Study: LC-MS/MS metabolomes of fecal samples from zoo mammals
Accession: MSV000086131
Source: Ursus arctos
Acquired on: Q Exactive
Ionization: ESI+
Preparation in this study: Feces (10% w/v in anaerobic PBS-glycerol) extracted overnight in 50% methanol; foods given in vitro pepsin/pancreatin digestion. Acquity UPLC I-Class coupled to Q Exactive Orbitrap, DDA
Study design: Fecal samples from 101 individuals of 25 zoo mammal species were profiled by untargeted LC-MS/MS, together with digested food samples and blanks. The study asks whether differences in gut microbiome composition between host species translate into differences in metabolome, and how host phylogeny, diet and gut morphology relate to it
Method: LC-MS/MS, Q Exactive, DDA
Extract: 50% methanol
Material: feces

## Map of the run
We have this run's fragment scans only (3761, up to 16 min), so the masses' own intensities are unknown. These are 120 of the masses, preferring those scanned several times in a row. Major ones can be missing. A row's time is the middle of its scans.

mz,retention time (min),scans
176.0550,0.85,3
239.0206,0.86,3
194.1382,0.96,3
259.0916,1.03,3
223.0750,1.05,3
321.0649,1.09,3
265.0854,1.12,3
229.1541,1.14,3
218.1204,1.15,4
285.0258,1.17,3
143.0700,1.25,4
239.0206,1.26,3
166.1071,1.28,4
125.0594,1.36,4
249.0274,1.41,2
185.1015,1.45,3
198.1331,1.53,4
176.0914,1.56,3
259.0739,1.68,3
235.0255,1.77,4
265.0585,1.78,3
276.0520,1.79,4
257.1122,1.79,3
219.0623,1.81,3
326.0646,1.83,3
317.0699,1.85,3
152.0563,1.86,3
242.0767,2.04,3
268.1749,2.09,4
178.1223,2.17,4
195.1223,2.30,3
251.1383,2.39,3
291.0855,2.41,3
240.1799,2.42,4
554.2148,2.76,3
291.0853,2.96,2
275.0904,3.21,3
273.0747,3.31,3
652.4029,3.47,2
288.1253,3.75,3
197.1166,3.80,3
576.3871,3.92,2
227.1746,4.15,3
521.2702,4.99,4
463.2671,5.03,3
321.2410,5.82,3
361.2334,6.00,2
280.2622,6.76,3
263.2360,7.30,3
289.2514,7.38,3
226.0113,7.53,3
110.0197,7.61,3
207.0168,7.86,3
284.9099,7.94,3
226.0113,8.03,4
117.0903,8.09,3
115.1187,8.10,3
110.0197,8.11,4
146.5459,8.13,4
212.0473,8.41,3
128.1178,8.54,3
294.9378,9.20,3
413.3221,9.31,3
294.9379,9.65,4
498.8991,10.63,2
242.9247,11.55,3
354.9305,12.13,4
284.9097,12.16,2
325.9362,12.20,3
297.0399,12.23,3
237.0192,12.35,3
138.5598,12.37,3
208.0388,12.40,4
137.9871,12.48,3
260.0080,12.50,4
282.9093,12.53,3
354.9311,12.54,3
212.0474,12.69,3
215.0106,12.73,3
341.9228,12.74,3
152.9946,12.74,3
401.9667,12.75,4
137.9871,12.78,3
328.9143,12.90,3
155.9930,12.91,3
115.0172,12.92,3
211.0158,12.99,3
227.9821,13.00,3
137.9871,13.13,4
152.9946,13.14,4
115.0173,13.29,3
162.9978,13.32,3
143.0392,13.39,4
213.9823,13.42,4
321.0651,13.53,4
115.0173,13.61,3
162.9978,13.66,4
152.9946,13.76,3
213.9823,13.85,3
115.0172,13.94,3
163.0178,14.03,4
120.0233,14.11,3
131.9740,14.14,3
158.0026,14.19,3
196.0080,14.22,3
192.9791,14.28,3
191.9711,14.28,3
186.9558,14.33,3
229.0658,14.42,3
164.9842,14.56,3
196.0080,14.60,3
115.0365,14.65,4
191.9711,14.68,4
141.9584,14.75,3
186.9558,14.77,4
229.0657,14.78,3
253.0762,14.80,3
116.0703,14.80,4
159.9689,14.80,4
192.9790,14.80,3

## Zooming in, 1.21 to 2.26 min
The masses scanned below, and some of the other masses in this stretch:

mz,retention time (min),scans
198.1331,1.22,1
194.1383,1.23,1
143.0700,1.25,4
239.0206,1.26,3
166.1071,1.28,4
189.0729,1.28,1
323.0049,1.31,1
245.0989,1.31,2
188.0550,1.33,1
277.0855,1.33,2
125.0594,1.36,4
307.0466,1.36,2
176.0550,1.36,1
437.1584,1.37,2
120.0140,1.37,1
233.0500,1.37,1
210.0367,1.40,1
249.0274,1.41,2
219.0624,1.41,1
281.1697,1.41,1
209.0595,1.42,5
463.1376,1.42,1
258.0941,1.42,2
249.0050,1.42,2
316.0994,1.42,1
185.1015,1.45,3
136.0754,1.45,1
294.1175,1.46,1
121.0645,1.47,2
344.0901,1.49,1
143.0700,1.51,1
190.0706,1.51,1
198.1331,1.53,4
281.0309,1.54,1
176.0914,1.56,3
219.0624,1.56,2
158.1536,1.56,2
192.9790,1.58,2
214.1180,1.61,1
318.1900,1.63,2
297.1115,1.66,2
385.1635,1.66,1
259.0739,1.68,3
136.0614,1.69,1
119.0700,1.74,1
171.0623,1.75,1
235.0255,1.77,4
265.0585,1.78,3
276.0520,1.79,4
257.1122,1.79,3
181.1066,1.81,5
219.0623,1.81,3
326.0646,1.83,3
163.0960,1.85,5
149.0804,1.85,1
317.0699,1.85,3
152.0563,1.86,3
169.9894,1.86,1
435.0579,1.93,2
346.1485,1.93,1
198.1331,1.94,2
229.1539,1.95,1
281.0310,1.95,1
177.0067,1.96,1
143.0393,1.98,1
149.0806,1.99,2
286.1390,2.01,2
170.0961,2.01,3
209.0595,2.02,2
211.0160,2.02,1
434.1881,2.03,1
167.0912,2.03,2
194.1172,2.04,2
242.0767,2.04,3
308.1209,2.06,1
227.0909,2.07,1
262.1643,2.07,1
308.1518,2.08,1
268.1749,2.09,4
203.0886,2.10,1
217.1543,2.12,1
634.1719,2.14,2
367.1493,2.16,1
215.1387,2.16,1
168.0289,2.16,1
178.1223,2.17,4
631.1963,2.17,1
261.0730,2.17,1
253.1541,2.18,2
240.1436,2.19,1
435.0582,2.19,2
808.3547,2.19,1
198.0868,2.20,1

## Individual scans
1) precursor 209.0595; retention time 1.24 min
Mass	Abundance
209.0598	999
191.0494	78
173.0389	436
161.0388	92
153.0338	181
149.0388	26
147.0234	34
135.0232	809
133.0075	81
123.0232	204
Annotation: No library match. Candidate ion formulas, none certain: C14H9O2+, score 0.81. Neutral losses: 2 H2O to 173.0389.

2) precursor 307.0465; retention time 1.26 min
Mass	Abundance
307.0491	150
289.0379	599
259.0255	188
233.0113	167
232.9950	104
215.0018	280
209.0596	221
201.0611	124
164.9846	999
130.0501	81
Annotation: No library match. Candidate ion formulas, none certain: C13H12N2O5P+, score 0.80; C14H12ClN2O4+, score 0.19. If right, neutral C13H11N2O5P, [M+H]+. Assuming C13H12N2O5P+: fragments: 289.0379 C13H10N2O4P+, 233.0113 C10H6N2O3P+. Neutral losses: H2O to 289.0379.

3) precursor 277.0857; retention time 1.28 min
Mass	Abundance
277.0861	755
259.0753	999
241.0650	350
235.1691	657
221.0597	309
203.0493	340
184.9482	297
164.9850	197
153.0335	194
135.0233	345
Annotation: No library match. No formula scored well. Neutral losses: H2O to 259.0753, 2 H2O to 241.0650.

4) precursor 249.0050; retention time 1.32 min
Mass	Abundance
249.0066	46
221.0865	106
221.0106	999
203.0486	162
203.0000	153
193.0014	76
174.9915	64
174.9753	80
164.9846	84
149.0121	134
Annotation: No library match. Candidate ion formulas, none certain: C11H6ClN2O3+, score 0.12. Neutral losses: CO to 221.0106, CH2O2 to 203.0000.

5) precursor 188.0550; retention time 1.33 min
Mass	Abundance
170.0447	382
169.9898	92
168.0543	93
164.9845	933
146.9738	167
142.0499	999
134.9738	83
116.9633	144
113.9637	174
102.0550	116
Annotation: Likely formula C7H9NO5 ([M+H]+, ion C7H10NO5+). (p = 0.78).
Annotated peaks:
m/z 170.0447 C7H8NO4+ (loss of H2O)
m/z 142.0499 C6H8NO3+ (loss of CH2O2)
m/z 102.0550 C4H8NO2+ (loss of C3H2O3)

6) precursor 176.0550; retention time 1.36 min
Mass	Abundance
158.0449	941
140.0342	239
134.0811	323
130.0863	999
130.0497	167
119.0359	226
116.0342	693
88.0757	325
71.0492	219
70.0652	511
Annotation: Likely formula C6H9NO5 ([M+H]+, ion C6H10NO5+). (p = 0.90).
Annotated peaks:
m/z 158.0449 C6H8NO4+ (loss of H2O)
m/z 140.0342 C6H6NO3+ (loss of 2 H2O)
m/z 130.0497 C5H8NO3+ (loss of CH2O2)
m/z 116.0342 C4H6NO3+ (loss of C2H4O2)
m/z 88.0757 C4H10NO+ (loss of C2O4)
m/z 71.0492 C4H7O+
m/z 70.0652 C4H8N+
Possible structures for C6H9NO5 [M+H]+ (probability):
3-(2-carboxyethylamino)-3-oxopropanoic acid, O=C(O)CCNC(=O)CC(=O)O (in silico) (17%)
other (83%)

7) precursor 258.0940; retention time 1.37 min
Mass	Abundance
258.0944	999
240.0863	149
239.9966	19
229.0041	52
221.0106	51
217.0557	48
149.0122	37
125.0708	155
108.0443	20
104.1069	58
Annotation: Composition C9H17NNaO6+; not identified further. This ion alone may not settle the call.

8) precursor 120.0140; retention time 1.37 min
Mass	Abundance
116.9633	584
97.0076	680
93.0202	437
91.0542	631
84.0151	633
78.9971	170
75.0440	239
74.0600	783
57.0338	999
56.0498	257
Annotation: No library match. No formula scored well.

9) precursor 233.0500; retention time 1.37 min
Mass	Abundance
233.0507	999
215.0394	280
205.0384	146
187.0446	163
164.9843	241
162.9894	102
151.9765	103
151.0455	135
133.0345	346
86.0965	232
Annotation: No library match. No formula scored well. Neutral losses: H2O to 215.0394, CH2O2 to 187.0446.

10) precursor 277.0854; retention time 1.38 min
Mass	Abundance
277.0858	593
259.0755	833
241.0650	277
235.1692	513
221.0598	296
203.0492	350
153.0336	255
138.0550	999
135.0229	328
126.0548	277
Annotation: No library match. No formula scored well. Neutral losses: H2O to 259.0755, 2 H2O to 241.0650. By mass alone: 138.0550 C7H8NO2+, 126.0548 C6H8NO2+.

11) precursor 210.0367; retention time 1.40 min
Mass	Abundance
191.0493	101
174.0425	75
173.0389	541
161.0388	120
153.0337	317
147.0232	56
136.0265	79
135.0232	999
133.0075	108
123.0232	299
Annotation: Appears at about the same time as scan 5, and the two masses fit one molecule, C7H9NO5, as [M+H]+ there and [M+Na]+ here. So this ion is probably C7H9NNaO5+.

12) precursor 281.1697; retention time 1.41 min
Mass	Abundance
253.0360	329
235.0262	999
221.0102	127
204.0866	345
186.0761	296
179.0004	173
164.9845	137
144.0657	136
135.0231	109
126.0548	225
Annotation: Likely formula C11H21NO6 ([M+NH4]+, ion C11H25N2O6+). Some main peaks are unassigned, so the spectrum may be mixed.

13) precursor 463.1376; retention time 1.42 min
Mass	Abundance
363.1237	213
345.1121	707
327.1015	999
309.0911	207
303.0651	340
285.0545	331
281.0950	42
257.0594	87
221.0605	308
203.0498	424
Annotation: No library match. No formula scored well.

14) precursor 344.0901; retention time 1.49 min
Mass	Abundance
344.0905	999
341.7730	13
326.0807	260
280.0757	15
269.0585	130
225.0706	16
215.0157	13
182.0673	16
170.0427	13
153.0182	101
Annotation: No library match. Candidate ion formulas, none certain: C13H18N3O6S+, score 0.76. If right, neutral C13H17N3O6S, [M+H]+. Assuming C13H18N3O6S+: fragment formulas: 326.0807 C13H16N3O5S+, 280.0757 C12H14N3O3S+, 269.0585 C11H13N2O4S+, 215.0157 C12H7O2S+, 153.0182 C7H5O4+. Neutral losses: H2O to 326.0807, C2H5NO2 to 269.0585.

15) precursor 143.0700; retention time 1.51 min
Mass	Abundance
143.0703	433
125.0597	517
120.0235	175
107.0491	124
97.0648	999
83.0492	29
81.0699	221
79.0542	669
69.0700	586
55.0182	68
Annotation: Composition C7H11O3+; not identified further. A better scan would help confirm this. (p = 0.97).
Annotated peaks:
m/z 143.0703 C7H11O3+ precursor
m/z 125.0597 C7H9O2+ (loss of H2O)
m/z 107.0491 C7H7O+ (loss of 2 H2O)
m/z 97.0648 C6H9O+ (loss of CH2O2)
m/z 81.0699 C6H9+ (loss of CH2O3)
m/z 79.0542 C6H7+ (loss of CH2O2 + H2O)
m/z 69.0700 C5H9+ (loss of C2H2O3)
m/z 55.0182 C3H3O+ (loss of C4H8O2)

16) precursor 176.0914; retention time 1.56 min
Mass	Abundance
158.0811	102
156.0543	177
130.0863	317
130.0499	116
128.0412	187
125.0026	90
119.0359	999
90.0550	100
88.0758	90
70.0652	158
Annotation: Likely formula C7H13NO4 ([M+H]+, ion C7H14NO4+).

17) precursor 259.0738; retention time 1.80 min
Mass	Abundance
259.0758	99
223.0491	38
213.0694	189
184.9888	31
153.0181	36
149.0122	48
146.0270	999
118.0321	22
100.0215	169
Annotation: Tentative composition C10H15N2O4S+. (p = 0.78).
Annotated peaks:
m/z 259.0758 C10H15N2O4S+ precursor
m/z 213.0694 C9H13N2O2S+ (loss of CH2O2)
m/z 146.0270 C5H8NO2S+
m/z 100.0215 C4H6NS+

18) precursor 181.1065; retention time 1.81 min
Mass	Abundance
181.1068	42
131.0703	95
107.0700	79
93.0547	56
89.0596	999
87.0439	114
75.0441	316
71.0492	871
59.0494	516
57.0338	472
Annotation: Likely formula C7H16O5 ([M+H]+, ion C7H17O5+). (p = 0.99). Likely class: Glycerolipids.
Annotated peaks:
m/z 181.1068 C7H17O5+ precursor
m/z 131.0703 C6H11O3+
m/z 107.0700 C4H11O3+ (loss of C3H6O2)
m/z 93.0547 C3H9O3+ (loss of C4H8O2)
m/z 89.0596 C4H9O2+ (loss of C3H8O3)
m/z 87.0439 C4H7O2+
m/z 75.0441 C3H7O2+
m/z 71.0492 C4H7O+
m/z 59.0494 C3H7O+
m/z 57.0338 C3H5O+
Possible structures for C7H16O5 [M+H]+ (probability):
3-(2-hydroxy-3-methoxypropoxy)propane-1,2-diol, COCC(O)COCC(O)CO (16%)
3-[(2S)-3-hydroxy-2-methoxypropoxy]propane-1,2-diol, COC(CO)COCC(O)CO (12%)
COCC(CO)OC(CO)CO (in silico) (5%)
2-(2-hydroxy-3-methoxypropoxy)propane-1,3-diol, COCC(O)COC(CO)CO (4%)
other (63%)

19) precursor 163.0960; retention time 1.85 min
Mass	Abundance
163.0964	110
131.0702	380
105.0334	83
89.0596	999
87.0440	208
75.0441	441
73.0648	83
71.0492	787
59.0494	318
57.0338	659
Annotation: Level 3: related to the [M+H]+ ion of Ethylene glycol diglycidyl ether, C(COCC1CO1)OCC1CO1, with -C (-12.0000 Da). Likely C7H14O4, observed as [M+H]+. The formula is firmer than the structure.
Annotated peaks:
m/z 163.0964 C7H15O4+ precursor
m/z 131.0702 C6H11O3+ (loss of CH4O)
m/z 89.0596 C4H9O2+ (loss of C3H6O2)
m/z 87.0440 C4H7O2+ (loss of C3H8O2)
m/z 75.0441 C3H7O2+ (loss of C4H8O2)
m/z 73.0648 C4H9O+ (loss of C3H6O3)
m/z 71.0492 C4H7O+ (loss of C3H8O3)
m/z 59.0494 C3H7O+
m/z 57.0338 C3H5O+

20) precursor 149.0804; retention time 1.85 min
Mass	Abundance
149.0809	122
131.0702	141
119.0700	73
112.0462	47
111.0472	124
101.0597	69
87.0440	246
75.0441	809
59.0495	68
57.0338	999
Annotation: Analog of Ethylene glycol diglycidyl ether (C(COCC1CO1)OCC1CO1); mass difference -26.0157, -C2H2. Likely C6H12O4, observed as [M+H]+. The link is tentative.
Annotated peaks:
m/z 149.0809 C6H13O4+ precursor
m/z 131.0702 C6H11O3+ (loss of H2O)
m/z 119.0700 C5H11O3+ (loss of CH2O)
m/z 101.0597 C5H9O2+ (loss of CH4O2)
m/z 87.0440 C4H7O2+ (loss of C2H6O2)
m/z 75.0441 C3H7O2+ (loss of C3H6O2)
m/z 59.0495 C3H7O+ (loss of C3H6O3)
m/z 57.0338 C3H5O+ (loss of C3H8O3)

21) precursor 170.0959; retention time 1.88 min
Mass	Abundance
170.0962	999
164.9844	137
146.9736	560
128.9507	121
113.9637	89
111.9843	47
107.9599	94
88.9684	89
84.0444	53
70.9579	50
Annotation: Reads as inorganic or metal-containing ion. (p = 0.80)

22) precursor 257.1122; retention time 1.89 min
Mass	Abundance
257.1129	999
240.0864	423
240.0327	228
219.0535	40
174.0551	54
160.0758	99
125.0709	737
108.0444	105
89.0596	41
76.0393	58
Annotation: [M+H]+ of C11H16N2O5; best candidate, uncertain: 1-(beta-Ribofuranosyl)-1,4-dihydronicotinamide, NC(=O)C1=CN(C2OC(CO)C(O)C2O)C=CC1. (p = 0.55).
Annotated peaks:
m/z 257.1129 C11H17N2O5+ precursor
m/z 240.0864 C11H14NO5+ (loss of NH3)
m/z 174.0551 C10H8NO2+
m/z 160.0758 C10H10NO+
m/z 125.0709 C6H9N2O+
m/z 108.0444 C6H6NO+
m/z 89.0596 C4H9O2+
m/z 76.0393 C2H6NO2+
Possible structures for C11H16N2O5 [M+H]+ (probability):
1-(beta-Ribofuranosyl)-1,4-dihydronicotinamide, NC(=O)C1=CN(C2OC(CO)C(O)C2O)C=CC1 (55%)
NC(=O)C1=CN(C2(O)COC(CO)C2O)C=CC1 (3%)
other (42%)

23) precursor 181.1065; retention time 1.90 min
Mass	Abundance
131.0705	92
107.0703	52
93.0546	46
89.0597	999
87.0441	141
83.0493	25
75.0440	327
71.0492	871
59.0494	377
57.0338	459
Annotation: Composition C7H17O5+; not identified further. (p = 1.00). Likely class: Glycerolipids.
Annotated peaks:
m/z 131.0705 C6H11O3+
m/z 107.0703 C4H11O3+ (loss of C3H6O2)
m/z 93.0546 C3H9O3+ (loss of C4H8O2)
m/z 89.0597 C4H9O2+ (loss of C3H8O3)
m/z 87.0441 C4H7O2+
m/z 75.0440 C3H7O2+
m/z 71.0492 C4H7O+
m/z 59.0494 C3H7O+
m/z 57.0338 C3H5O+

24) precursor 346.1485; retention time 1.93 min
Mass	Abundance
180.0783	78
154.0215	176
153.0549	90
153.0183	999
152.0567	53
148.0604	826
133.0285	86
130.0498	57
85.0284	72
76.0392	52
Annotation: Tentative composition C15H24NO8+. (p = 0.65).
Annotated peaks:
m/z 153.0549 C8H9O3+
m/z 153.0183 C7H5O4+
m/z 148.0604 C5H10NO4+
m/z 133.0285 C8H5O2+
m/z 130.0498 C5H8NO3+
m/z 85.0284 C4H5O2+
m/z 76.0392 C2H6NO2+

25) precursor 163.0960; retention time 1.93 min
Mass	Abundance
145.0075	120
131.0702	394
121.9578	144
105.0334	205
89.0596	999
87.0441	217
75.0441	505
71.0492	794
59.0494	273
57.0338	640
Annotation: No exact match. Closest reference: Ethylene glycol diglycidyl ether, C(COCC1CO1)OCC1CO1 ([M+H]+ 175.0965), shifted by -12.0000 (-C). That gives C7H14O4 ([M+H]+). The formula is firmer than the structure.
Annotated peaks:
m/z 131.0702 C6H11O3+ (loss of CH4O)
m/z 89.0596 C4H9O2+ (loss of C3H6O2)
m/z 87.0441 C4H7O2+ (loss of C3H8O2)
m/z 75.0441 C3H7O2+ (loss of C4H8O2)
m/z 71.0492 C4H7O+ (loss of C3H8O3)
m/z 59.0494 C3H7O+
m/z 57.0338 C3H5O+

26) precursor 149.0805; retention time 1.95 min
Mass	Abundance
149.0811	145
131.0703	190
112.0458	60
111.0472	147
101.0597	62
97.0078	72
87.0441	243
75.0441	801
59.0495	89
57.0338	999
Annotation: Composition C6H13O4+; not identified further. (p = 1.00).
Annotated peaks:
m/z 149.0811 C6H13O4+ precursor
m/z 131.0703 C6H11O3+ (loss of H2O)
m/z 101.0597 C5H9O2+ (loss of CH4O2)
m/z 87.0441 C4H7O2+ (loss of C2H6O2)
m/z 75.0441 C3H7O2+ (loss of C3H6O2)
m/z 59.0495 C3H7O+ (loss of C3H6O3)
m/z 57.0338 C3H5O+ (loss of C3H8O3)

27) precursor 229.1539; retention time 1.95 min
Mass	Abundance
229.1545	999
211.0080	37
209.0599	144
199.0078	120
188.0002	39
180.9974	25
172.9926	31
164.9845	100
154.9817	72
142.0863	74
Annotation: Tentative composition C11H21N2O3+. The call may need more than this one scan.

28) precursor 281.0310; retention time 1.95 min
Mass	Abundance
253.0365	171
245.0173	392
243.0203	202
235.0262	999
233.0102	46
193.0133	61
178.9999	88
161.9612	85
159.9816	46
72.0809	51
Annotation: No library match. No formula scored well. Neutral losses: CO to 253.0365, CH2O2 to 235.0262. By mass alone: 72.0809 C4H10N+.

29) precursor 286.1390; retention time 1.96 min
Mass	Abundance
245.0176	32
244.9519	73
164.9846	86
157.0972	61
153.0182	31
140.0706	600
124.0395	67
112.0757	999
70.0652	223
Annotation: Likely formula C12H19N3O5 ([M+H]+, ion C12H20N3O5+). (p = 0.99). Likely class: Carboxylic acids and derivatives.
Annotated peaks:
m/z 157.0972 C7H13N2O2+
m/z 140.0706 C7H10NO2+
m/z 124.0395 C6H6NO2+
m/z 112.0757 C6H10NO+
m/z 70.0652 C4H8N+
Possible structures for C12H19N3O5 [M+H]+ (probability):
CC(=O)N1CCCC1C(=O)NC(CCC(N)=O)C(=O)O (in silico) (15%)
other (85%)

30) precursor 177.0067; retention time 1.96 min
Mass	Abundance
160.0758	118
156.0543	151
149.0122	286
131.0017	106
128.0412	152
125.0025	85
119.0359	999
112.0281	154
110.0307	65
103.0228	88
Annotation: Reads as metal adduct ion. A better scan would help confirm this. (p = 0.82)

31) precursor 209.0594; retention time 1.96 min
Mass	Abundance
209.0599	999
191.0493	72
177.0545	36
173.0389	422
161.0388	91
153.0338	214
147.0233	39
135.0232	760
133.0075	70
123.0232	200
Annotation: Precursor ion composition C14H9O2+; no structure assigned.

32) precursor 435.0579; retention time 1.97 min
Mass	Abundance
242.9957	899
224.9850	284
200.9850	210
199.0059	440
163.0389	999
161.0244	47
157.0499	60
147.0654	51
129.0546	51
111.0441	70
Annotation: Likely formula C16H18O12S ([M+H]+, ion C16H19O12S+). (p = 0.96). Likely class: Organooxygen compounds.
Annotated peaks:
m/z 242.9957 C9H7O6S+
m/z 224.9850 C9H5O5S+
m/z 200.9850 C7H5O5S+
m/z 199.0059 C8H7O4S+
m/z 163.0389 C9H7O3+
m/z 157.0499 C7H9O4+
m/z 147.0654 C6H11O4+
m/z 129.0546 C6H9O3+
m/z 111.0441 C6H7O2+

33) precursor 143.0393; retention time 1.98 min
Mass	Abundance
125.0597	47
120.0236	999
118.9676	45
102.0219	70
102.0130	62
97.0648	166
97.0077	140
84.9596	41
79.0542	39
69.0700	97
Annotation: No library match. No formula scored well. By mass alone: 97.0648 C6H9O+, 69.0700 C5H9+.

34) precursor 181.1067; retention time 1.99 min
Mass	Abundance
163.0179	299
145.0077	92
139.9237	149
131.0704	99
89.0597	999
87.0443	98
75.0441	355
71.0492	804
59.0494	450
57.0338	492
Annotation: Likely formula C7H16O5 ([M+H]+, ion C7H17O5+). (p = 1.00). Likely class: Glycerolipids.
Annotated peaks:
m/z 131.0704 C6H11O3+
m/z 89.0597 C4H9O2+ (loss of C3H8O3)
m/z 87.0443 C4H7O2+
m/z 75.0441 C3H7O2+
m/z 71.0492 C4H7O+
m/z 59.0494 C3H7O+
m/z 57.0338 C3H5O+
Possible structures for C7H16O5 [M+H]+ (probability):
3-(2-hydroxy-3-methoxypropoxy)propane-1,2-diol, COCC(O)COCC(O)CO (16%)
3-[(2S)-3-hydroxy-2-methoxypropoxy]propane-1,2-diol, COC(CO)COCC(O)CO (12%)
COCC(CO)OC(CO)CO (in silico) (5%)
2-(2-hydroxy-3-methoxypropoxy)propane-1,3-diol, COCC(O)COC(CO)CO (4%)
other (63%)

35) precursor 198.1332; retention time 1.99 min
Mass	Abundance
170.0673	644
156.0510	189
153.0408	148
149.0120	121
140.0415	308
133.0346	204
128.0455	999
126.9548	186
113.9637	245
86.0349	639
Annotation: Composition C7H20NO5+; not identified further. A better scan would help confirm this. Some main peaks are unassigned, so the spectrum may be mixed.

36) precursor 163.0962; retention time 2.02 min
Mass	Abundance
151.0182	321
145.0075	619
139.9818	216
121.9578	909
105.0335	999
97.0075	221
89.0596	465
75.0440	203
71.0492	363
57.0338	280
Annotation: Tentative composition C7H15O4+.

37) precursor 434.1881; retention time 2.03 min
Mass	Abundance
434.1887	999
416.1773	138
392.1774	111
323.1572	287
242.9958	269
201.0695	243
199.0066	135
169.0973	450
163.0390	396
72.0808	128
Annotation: Likely formula C17H31N5O4S2 ([M+H]+, ion C17H32N5O4S2+). A better scan would help confirm this. (p = 0.80).
Annotated peaks:
m/z 434.1887 C17H32N5O4S2+ precursor
m/z 416.1773 C17H30N5O3S2+ (loss of H2O)
m/z 392.1774 C15H30N5O3S2+ (loss of C2H2O)
m/z 323.1572 C12H27N4O2S2+
m/z 169.0973 C8H13N2O2+
m/z 163.0390 C9H7O3+
m/z 72.0808 C4H10N+

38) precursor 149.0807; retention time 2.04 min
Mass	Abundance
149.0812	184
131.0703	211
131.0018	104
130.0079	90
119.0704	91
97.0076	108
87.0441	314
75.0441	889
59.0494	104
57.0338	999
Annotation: Composition C6H13O4+; not identified further. (p = 0.99).
Annotated peaks:
m/z 149.0812 C6H13O4+ precursor
m/z 131.0703 C6H11O3+ (loss of H2O)
m/z 119.0704 C5H11O3+ (loss of CH2O)
m/z 87.0441 C4H7O2+ (loss of C2H6O2)
m/z 75.0441 C3H7O2+ (loss of C3H6O2)
m/z 59.0494 C3H7O+ (loss of C3H6O3)
m/z 57.0338 C3H5O+ (loss of C3H8O3)

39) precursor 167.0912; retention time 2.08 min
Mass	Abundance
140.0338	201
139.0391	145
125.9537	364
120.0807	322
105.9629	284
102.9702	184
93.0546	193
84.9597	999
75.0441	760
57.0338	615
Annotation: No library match. No formula scored well. By mass alone: 93.0546 C3H9O3+, 75.0441 C3H7O2+.

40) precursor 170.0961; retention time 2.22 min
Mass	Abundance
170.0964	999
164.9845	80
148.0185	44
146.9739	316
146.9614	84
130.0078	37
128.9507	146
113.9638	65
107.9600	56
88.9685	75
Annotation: Tentative composition C12H12N+.

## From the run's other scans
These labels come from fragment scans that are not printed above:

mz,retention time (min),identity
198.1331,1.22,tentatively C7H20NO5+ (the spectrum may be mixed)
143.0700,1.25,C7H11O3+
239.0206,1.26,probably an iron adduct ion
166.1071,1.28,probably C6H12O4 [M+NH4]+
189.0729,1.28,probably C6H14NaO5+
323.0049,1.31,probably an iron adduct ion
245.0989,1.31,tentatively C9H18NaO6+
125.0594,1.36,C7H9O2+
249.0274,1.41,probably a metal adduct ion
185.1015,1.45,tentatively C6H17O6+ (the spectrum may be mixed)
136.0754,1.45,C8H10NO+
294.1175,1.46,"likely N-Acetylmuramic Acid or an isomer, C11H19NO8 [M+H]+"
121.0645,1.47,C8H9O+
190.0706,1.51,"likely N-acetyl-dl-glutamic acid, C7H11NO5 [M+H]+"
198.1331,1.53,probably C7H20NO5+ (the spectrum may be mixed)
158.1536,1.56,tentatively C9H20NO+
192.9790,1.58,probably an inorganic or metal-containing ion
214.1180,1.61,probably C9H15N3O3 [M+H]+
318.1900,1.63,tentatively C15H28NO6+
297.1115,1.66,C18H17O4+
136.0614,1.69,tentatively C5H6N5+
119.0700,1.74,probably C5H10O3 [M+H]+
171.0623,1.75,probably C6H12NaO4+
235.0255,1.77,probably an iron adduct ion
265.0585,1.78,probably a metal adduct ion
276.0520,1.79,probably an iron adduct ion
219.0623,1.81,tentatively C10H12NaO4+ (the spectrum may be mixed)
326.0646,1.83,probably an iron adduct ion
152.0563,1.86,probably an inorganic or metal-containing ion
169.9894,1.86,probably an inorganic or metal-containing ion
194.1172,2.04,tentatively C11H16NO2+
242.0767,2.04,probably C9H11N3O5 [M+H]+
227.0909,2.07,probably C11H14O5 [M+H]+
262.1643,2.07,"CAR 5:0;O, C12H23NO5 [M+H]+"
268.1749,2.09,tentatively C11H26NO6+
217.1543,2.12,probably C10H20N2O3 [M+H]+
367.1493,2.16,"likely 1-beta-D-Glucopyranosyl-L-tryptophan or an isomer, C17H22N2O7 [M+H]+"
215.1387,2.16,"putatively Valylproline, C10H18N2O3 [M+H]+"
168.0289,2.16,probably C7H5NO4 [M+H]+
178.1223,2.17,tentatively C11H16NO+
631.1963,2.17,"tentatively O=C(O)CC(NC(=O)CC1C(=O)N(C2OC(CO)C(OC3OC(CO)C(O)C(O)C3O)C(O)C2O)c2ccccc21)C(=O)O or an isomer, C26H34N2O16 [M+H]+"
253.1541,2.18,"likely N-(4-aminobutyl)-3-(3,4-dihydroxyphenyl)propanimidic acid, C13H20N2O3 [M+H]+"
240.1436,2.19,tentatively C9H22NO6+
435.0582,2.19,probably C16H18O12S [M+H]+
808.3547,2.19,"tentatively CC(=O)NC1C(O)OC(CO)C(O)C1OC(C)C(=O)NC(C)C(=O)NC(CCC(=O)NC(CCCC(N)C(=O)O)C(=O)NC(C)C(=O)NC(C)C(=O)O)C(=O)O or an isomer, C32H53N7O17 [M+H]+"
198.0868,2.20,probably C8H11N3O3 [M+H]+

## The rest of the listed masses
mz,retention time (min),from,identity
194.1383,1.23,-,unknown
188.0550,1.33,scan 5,probably C7H9NO5 [M+H]+
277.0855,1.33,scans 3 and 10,unknown
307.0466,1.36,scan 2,unknown
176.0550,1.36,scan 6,probably C6H9NO5 [M+H]+
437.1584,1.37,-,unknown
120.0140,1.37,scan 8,unknown
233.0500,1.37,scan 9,unknown
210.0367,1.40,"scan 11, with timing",probably [M+Na]+ of the molecule that gives 188.0550 (C7H9NO5)
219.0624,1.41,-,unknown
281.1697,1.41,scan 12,probably C11H21NO6 [M+NH4]+ (the spectrum may be mixed)
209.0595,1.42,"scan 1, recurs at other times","unknown (perhaps background, or a peak's tail)"
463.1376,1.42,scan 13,unknown
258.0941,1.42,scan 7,probably C9H17NNaO6+
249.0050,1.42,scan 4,unknown
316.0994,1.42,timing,probably [M+Na]+ of the molecule that gives 294.1175 (likely N-Acetylmuramic Acid or an isomer)
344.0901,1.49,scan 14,unknown
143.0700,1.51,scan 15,probably C7H11O3+
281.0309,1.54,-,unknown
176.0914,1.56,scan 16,probably C7H13NO4 [M+H]+
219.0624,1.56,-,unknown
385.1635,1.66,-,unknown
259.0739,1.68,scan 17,tentatively C10H15N2O4S+
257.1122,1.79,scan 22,"tentatively 1-(beta-Ribofuranosyl)-1,4-dihydronicotinamide, C11H16N2O5 [M+H]+"
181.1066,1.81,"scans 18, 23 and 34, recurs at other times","probably C7H16O5 [M+H]+ (perhaps background, or a peak's tail)"
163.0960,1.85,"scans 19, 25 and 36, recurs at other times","probably C7H14O4 [M+H]+ (perhaps background, or a peak's tail)"
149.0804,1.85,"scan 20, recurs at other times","probably C6H12O4 [M+H]+ (perhaps background, or a peak's tail)"
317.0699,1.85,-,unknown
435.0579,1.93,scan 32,probably C16H18O12S [M+H]+
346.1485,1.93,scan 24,tentatively C15H24NO8+
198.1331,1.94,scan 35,probably C7H20NO5+ (the spectrum may be mixed)
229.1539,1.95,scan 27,tentatively C11H21N2O3+
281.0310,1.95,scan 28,unknown
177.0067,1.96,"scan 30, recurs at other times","probably a metal adduct ion (perhaps background, or a peak's tail)"
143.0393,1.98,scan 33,unknown
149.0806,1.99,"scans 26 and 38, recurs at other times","C6H13O4+ (perhaps background, or a peak's tail)"
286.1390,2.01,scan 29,probably C12H19N3O5 [M+H]+
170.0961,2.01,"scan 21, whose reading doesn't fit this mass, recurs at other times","unknown (perhaps background, or a peak's tail)"
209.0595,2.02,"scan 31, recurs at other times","C14H9O2+ (perhaps background, or a peak's tail)"
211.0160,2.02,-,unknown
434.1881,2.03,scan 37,probably C17H31N5O4S2 [M+H]+
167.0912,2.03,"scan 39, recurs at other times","unknown (perhaps background, or a peak's tail)"
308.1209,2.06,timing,probably [M+Na]+ of the molecule that gives 286.1390 (C12H19N3O5)
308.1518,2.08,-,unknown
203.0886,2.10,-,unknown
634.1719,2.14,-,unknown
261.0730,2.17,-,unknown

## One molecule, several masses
- At 1.33 min, 2 masses probably come from one molecule, C7H9NO5: 188.0550 [M+H]+ and 210.0367 [M+Na]+.
- At 1.46 min, 2 masses probably come from one molecule, likely N-Acetylmuramic Acid or an isomer (C11H19NO8): 294.1175 [M+H]+ and 316.0994 [M+Na]+.
- At 2.01 min, 2 masses probably come from one molecule, C12H19N3O5: 286.1390 [M+H]+ and 308.1209 [M+Na]+.